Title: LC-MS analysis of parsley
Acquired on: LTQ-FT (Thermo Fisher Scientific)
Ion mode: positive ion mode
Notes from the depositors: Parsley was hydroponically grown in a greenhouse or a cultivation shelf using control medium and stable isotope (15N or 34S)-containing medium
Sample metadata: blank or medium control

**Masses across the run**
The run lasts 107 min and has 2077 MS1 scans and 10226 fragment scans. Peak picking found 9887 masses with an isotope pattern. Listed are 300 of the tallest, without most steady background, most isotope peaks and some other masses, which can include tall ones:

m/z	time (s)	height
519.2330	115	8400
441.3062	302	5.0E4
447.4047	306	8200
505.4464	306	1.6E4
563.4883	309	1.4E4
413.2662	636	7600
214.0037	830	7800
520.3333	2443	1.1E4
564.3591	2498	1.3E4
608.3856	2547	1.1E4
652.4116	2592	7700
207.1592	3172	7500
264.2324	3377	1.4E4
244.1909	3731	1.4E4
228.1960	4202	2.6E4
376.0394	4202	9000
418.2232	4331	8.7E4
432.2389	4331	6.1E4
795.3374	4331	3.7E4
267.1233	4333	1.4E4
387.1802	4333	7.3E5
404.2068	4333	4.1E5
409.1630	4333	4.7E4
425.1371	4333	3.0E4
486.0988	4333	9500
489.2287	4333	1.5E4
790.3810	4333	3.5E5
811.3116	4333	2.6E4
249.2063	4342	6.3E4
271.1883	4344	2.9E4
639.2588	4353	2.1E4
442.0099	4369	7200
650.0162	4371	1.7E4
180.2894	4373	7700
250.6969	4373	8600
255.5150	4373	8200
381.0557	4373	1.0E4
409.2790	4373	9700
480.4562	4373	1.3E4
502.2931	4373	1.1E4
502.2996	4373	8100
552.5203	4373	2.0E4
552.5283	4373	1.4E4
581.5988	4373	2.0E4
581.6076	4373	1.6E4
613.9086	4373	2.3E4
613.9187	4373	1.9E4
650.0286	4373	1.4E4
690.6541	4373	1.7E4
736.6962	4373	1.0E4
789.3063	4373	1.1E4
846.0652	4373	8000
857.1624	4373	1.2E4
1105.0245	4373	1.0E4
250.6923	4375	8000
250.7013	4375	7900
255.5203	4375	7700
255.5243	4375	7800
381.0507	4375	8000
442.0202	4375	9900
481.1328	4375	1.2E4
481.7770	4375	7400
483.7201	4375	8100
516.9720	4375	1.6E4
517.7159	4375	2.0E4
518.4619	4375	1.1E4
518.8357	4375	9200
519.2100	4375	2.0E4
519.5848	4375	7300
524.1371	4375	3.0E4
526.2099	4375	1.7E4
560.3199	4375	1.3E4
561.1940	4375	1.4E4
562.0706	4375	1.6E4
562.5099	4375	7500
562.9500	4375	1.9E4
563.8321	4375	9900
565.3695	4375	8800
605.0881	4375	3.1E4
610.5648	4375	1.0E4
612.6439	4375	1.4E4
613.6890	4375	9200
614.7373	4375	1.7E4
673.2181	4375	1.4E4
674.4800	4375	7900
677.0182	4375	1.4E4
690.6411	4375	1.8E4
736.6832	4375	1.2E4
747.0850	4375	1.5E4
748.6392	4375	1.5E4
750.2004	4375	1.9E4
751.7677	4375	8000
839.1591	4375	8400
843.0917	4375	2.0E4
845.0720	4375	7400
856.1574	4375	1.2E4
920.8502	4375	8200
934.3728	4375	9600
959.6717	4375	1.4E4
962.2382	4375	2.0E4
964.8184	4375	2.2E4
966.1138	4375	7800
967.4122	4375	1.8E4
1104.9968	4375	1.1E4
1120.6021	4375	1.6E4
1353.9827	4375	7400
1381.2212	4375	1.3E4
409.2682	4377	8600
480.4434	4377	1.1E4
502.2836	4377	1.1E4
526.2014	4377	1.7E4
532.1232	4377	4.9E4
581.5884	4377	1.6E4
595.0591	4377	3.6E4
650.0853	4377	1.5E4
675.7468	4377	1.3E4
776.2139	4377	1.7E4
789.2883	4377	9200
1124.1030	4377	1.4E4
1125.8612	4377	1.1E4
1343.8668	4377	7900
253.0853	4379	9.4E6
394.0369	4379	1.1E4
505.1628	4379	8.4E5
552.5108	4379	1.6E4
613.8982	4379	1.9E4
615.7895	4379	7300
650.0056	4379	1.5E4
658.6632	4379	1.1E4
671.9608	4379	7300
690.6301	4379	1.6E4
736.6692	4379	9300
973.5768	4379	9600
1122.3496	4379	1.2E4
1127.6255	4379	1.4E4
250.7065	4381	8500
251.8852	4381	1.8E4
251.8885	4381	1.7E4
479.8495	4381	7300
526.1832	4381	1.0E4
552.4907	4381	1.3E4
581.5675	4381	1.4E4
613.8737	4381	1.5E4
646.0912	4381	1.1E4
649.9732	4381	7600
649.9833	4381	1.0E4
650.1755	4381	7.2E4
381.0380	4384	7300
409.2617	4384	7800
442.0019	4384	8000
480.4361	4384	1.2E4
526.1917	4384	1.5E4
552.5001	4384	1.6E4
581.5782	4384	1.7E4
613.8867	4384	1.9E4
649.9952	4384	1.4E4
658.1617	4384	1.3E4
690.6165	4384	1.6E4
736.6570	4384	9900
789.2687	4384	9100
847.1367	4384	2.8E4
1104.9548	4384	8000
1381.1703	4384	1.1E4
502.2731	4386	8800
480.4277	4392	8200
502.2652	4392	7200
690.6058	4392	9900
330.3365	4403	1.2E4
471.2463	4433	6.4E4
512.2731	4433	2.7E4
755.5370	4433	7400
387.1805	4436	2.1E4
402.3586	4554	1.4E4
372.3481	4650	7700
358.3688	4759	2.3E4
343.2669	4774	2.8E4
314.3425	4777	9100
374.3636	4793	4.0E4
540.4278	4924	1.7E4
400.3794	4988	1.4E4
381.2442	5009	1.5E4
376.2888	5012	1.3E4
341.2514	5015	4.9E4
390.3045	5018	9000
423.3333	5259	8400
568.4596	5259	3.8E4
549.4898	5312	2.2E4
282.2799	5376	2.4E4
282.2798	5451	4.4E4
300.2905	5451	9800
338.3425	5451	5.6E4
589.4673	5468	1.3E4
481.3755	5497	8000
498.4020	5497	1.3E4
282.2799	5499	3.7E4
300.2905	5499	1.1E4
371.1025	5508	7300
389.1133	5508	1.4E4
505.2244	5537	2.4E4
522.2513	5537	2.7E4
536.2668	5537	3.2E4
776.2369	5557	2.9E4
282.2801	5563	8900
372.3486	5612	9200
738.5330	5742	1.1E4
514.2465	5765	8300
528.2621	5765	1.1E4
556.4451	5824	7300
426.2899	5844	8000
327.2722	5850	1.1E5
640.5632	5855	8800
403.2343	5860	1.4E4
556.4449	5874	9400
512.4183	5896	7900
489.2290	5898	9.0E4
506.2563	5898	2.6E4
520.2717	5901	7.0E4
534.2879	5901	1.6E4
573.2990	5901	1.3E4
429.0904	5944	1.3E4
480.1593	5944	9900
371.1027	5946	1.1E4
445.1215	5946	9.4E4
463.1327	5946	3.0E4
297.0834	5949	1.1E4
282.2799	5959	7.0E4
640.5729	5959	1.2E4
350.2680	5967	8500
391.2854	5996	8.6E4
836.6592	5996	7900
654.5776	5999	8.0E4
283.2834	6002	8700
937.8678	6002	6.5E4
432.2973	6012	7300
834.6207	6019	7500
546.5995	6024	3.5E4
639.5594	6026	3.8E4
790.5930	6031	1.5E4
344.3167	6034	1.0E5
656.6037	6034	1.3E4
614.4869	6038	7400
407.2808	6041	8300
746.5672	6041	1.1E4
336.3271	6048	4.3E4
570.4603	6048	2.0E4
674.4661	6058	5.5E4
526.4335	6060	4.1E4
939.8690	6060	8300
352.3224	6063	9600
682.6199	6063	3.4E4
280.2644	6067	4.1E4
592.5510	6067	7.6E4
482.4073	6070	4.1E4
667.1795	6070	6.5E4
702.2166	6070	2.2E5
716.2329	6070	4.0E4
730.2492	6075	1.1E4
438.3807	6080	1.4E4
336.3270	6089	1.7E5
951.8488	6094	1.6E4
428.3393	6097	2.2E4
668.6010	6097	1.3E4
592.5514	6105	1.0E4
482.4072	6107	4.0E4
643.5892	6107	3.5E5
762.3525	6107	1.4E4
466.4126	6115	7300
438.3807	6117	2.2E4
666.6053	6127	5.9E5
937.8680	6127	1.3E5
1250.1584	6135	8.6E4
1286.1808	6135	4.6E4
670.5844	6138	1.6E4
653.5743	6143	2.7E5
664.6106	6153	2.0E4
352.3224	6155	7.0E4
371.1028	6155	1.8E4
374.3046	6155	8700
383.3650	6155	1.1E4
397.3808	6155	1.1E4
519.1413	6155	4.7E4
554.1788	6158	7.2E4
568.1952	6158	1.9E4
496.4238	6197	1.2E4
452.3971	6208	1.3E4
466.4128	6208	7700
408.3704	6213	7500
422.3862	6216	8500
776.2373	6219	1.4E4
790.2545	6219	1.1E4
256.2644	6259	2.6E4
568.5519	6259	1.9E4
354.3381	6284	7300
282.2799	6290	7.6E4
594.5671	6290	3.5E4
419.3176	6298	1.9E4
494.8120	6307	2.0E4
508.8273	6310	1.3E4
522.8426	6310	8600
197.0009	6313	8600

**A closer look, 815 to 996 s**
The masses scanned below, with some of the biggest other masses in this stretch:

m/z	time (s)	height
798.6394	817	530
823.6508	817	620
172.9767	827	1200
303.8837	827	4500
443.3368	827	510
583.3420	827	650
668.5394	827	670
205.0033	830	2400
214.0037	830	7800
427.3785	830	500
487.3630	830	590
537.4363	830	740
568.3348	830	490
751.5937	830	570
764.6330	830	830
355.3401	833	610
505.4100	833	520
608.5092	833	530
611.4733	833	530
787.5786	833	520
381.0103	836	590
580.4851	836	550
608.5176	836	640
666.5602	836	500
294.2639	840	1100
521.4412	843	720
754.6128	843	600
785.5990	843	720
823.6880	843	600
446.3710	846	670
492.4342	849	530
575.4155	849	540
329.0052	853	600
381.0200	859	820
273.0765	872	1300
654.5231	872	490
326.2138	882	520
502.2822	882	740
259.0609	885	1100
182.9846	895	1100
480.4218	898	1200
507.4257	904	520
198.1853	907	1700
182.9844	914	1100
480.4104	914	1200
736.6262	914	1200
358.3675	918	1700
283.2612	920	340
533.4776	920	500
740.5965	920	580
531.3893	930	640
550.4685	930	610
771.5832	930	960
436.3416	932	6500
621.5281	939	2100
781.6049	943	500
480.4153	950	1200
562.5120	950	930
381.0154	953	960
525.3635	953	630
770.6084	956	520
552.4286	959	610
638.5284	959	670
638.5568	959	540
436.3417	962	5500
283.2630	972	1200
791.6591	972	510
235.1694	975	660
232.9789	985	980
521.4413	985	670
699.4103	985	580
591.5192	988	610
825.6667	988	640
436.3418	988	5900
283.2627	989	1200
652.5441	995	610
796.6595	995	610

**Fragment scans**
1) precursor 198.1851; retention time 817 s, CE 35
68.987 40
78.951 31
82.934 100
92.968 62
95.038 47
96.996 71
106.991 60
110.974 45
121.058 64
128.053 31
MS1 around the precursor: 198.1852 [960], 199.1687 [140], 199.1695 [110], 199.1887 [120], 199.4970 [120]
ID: Best ion formula, uncertain: C12H24NO+. Some main peaks are unassigned, so the spectrum may be mixed.

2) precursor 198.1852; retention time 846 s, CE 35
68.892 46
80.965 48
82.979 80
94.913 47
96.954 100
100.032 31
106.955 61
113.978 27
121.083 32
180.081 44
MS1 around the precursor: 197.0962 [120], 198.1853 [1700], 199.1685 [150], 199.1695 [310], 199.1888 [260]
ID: Best ion formula, uncertain: C12H24NO+. Some main peaks are unassigned, so the spectrum may be mixed.

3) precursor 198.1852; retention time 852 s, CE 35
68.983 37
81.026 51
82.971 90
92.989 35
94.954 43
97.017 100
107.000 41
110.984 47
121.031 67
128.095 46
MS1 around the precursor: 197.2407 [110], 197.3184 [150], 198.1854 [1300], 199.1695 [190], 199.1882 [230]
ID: Best ion formula, uncertain: C12H24NO+. Some main peaks are unassigned, so the spectrum may be mixed.

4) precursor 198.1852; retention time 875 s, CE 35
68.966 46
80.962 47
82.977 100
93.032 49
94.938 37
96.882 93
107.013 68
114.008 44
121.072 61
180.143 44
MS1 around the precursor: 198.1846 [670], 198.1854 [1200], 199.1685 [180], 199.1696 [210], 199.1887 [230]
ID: Best ion formula, uncertain: C12H24NO+. Some main peaks are unassigned, so the spectrum may be mixed. The spectrum may be mixed.

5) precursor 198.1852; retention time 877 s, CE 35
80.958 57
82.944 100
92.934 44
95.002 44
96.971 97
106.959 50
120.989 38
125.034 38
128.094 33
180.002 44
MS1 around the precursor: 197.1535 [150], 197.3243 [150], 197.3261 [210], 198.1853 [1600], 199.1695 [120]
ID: Best ion formula, uncertain: C12H24NO+. Some main peaks are unassigned, so the spectrum may be mixed.

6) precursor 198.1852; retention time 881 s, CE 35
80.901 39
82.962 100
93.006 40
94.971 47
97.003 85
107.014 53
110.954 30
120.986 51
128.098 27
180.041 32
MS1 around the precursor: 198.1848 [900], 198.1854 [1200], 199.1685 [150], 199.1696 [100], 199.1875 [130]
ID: Best ion formula, uncertain: C12H24NO+. Some main peaks are unassigned, so the spectrum may be mixed.

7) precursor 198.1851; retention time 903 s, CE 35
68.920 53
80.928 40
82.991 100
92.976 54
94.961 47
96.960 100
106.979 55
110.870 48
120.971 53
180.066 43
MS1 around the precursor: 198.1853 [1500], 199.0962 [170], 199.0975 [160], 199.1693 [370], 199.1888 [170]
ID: Best ion formula, uncertain: C12H24NO+. Some main peaks are unassigned, so the spectrum may be mixed.

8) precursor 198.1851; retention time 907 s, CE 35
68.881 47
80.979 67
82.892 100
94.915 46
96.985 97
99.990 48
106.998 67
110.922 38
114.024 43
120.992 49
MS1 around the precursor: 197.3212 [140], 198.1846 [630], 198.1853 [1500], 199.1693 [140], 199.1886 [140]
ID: Best ion formula, uncertain: C12H24NO+. Some main peaks are unassigned, so the spectrum may be mixed.

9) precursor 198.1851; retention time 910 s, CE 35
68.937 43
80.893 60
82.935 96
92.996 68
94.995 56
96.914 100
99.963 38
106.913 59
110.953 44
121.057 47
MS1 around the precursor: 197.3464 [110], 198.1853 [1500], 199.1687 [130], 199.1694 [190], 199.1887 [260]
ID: Best ion formula, uncertain: C12H24NO+. Some main peaks are unassigned, so the spectrum may be mixed.

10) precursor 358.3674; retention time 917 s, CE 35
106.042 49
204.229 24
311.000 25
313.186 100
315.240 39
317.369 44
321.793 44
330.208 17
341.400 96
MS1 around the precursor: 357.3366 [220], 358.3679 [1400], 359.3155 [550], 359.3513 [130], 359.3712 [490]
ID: Best ion formula, uncertain: C22H48NO2+. A better scan would help confirm this. Some main peaks are unassigned, so the spectrum may be mixed.

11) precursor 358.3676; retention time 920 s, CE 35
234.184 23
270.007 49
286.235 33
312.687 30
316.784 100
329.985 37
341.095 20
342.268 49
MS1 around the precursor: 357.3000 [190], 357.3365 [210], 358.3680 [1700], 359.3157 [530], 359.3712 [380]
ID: Best ion formula, uncertain: C22H48NO2+. Some main peaks are unassigned, so the spectrum may be mixed.

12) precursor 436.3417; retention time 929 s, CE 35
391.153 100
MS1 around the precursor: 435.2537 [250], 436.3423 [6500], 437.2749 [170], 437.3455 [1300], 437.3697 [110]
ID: Best ion formula, uncertain: C26H46NO4+. Some main peaks are unassigned, so the spectrum may be mixed.

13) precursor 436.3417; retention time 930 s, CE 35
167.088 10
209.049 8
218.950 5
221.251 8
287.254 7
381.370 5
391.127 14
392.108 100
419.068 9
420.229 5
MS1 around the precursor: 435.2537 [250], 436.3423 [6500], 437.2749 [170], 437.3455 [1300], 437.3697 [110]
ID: Best ion formula, uncertain: C26H46NO4+. A better scan would help confirm this. Some main peaks are unassigned, so the spectrum may be mixed.

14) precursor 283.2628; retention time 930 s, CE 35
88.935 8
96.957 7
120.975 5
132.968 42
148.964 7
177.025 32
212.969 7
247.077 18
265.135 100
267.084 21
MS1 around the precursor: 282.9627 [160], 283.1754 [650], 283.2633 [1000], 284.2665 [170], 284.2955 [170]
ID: Best ion formula, uncertain: C18H35O2+. Some main peaks are unassigned, so the spectrum may be mixed.

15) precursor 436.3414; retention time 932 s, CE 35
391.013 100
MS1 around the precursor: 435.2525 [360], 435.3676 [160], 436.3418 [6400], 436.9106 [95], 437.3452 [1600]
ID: Best ion formula, uncertain: C26H46NO4+. A better scan would help confirm this. Some main peaks are unassigned, so the spectrum may be mixed.

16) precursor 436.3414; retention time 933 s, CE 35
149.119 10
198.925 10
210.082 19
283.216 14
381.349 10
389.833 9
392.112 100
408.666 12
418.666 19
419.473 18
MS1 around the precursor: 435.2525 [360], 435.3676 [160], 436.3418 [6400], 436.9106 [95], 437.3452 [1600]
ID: Best ion formula, uncertain: C26H46NO4+. A better scan would help confirm this. Some main peaks are unassigned, so the spectrum may be mixed.

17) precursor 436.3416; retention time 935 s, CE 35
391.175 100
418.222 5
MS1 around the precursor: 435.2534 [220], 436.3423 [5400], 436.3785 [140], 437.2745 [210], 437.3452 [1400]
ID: Best ion formula, uncertain: C26H46NO4+. A better scan would help confirm this. Some main peaks are unassigned, so the spectrum may be mixed.

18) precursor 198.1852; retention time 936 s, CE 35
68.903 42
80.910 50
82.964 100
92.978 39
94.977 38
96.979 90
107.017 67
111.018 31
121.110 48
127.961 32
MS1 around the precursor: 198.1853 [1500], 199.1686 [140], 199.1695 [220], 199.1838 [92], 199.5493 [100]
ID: Best ion formula, uncertain: C12H24NO+. Some main peaks are unassigned, so the spectrum may be mixed.

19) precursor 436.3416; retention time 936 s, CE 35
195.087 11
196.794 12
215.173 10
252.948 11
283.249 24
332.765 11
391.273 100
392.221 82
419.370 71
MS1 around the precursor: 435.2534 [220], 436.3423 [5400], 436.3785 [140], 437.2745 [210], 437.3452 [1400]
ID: Best ion formula, uncertain: C26H46NO4+. Some main peaks are unassigned, so the spectrum may be mixed.

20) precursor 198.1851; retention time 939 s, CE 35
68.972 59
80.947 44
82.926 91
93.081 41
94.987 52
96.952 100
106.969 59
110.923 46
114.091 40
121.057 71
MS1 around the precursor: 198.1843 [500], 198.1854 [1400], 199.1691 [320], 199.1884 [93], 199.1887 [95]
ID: Best ion formula, uncertain: C12H24NO+. Some main peaks are unassigned, so the spectrum may be mixed.

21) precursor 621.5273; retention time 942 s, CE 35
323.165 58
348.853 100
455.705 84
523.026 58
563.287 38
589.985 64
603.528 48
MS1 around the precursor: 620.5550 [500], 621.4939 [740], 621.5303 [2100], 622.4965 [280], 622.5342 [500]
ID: Likely inorganic or metal-containing ion. Estimated probability 0.65.

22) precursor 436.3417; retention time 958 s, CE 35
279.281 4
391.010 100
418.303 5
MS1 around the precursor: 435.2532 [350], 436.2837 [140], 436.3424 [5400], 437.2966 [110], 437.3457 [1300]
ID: Best ion formula, uncertain: C26H46NO4+. Some main peaks are unassigned, so the spectrum may be mixed.

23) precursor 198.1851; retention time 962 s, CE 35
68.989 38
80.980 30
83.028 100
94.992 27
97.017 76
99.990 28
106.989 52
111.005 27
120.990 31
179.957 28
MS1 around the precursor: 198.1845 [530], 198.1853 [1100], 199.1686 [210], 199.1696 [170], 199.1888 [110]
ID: Best ion formula, uncertain: C12H24NO+. Some main peaks are unassigned, so the spectrum may be mixed.

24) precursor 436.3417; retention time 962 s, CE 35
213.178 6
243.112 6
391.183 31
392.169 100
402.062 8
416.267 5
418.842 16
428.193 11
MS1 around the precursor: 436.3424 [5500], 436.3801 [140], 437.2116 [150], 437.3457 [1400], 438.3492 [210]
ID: Best ion formula, uncertain: C26H46NO4+. Some main peaks are unassigned, so the spectrum may be mixed.

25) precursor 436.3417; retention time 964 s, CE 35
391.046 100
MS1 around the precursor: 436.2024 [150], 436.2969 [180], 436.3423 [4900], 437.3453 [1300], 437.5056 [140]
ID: Best ion formula, uncertain: C26H46NO4+. Some main peaks are unassigned, so the spectrum may be mixed.

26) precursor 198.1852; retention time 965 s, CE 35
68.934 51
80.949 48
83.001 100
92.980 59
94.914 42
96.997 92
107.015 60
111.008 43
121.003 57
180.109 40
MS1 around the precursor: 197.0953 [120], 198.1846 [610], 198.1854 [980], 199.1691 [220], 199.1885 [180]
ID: Best ion formula, uncertain: C12H24NO+. Some main peaks are unassigned, so the spectrum may be mixed.

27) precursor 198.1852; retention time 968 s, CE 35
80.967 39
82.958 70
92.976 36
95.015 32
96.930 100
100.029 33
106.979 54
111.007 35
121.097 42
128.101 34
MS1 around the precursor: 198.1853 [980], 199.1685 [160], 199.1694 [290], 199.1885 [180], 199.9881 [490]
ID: Best ion formula, uncertain: C12H24NO+. Some main peaks are unassigned, so the spectrum may be mixed.

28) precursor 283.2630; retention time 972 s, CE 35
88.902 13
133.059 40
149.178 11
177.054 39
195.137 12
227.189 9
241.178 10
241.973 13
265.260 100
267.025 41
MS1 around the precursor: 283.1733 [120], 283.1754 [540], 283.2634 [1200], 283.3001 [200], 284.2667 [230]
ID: Best ion formula, uncertain: C18H35O2+. Some main peaks are unassigned, so the spectrum may be mixed.

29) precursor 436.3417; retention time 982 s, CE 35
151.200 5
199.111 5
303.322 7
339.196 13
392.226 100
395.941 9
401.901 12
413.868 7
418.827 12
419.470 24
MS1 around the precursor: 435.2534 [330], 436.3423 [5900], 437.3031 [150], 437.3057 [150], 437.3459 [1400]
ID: Best ion formula, uncertain: C26H46NO4+. Some main peaks are unassigned, so the spectrum may be mixed.

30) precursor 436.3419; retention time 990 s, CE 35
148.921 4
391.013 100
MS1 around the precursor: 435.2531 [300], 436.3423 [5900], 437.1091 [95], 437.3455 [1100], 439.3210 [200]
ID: Best ion formula, uncertain: C26H46NO4+. Some main peaks are unassigned, so the spectrum may be mixed.

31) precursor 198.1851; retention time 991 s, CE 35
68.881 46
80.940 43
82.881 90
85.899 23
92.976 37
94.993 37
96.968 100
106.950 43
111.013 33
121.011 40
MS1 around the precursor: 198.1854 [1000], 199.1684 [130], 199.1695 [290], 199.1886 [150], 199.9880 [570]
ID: Best ion formula, uncertain: C12H24NO+. Some main peaks are unassigned, so the spectrum may be mixed.

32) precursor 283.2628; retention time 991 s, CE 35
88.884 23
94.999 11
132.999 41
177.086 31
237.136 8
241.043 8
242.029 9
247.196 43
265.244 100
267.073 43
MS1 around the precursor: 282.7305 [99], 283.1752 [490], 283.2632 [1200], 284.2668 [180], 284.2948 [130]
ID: Best ion formula, uncertain: C18H35O2+. Some main peaks are unassigned, so the spectrum may be mixed.

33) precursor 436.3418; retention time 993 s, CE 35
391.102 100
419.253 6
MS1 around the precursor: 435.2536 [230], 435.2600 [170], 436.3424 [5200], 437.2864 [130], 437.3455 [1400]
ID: Best ion formula, uncertain: C26H46NO4+. Some main peaks are unassigned, so the spectrum may be mixed.

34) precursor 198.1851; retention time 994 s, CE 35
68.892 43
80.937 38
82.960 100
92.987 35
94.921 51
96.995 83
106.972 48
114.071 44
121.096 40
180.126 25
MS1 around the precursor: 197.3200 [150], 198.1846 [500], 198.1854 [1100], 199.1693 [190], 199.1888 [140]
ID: Best ion formula, uncertain: C12H24NO+. Some main peaks are unassigned, so the spectrum may be mixed.

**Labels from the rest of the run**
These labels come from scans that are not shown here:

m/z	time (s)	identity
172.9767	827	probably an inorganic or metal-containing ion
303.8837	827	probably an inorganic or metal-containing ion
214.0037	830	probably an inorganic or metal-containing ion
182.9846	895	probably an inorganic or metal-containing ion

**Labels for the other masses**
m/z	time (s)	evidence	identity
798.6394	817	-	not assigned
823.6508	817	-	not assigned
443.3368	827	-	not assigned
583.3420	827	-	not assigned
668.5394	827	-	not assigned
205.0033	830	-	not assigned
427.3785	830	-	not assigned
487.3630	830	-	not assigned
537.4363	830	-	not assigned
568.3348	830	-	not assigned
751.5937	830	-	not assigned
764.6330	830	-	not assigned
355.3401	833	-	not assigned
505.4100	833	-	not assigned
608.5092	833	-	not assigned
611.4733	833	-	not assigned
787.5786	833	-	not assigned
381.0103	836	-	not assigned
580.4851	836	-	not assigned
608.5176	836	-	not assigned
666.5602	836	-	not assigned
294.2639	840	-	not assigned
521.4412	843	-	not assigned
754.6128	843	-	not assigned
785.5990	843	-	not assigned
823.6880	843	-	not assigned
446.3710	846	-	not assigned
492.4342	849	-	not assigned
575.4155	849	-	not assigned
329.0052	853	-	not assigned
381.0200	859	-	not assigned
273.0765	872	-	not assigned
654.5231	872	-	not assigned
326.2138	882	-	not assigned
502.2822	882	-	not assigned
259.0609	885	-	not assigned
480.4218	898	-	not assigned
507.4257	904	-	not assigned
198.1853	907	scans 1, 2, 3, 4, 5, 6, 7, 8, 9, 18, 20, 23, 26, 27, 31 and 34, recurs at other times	tentatively C12H24NO+ (the spectrum may be mixed) (perhaps background, or a peak's tail)
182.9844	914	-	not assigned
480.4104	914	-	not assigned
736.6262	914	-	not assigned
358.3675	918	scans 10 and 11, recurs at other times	tentatively C22H48NO2+ (the spectrum may be mixed) (perhaps background, or a peak's tail)
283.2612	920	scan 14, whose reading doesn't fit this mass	not assigned
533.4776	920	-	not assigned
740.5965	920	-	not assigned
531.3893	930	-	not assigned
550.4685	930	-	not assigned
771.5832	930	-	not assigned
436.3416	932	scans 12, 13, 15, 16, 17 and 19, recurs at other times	tentatively C26H46NO4+ (the spectrum may be mixed) (perhaps background, or a peak's tail)
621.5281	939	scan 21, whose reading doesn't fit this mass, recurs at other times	not assigned (perhaps background, or a peak's tail)
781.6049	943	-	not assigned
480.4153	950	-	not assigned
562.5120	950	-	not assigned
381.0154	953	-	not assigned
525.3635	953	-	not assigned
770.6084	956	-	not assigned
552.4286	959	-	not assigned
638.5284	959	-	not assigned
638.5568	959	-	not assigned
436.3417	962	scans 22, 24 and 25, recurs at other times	tentatively C26H46NO4+ (the spectrum may be mixed) (perhaps background, or a peak's tail)
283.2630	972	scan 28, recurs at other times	tentatively C18H35O2+ (the spectrum may be mixed) (perhaps background, or a peak's tail)
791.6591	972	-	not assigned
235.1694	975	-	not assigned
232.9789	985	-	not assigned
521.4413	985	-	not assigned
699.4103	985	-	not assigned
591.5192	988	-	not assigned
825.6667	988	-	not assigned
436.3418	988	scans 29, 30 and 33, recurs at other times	tentatively C26H46NO4+ (the spectrum may be mixed) (perhaps background, or a peak's tail)
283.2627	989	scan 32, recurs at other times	tentatively C18H35O2+ (the spectrum may be mixed) (perhaps background, or a peak's tail)
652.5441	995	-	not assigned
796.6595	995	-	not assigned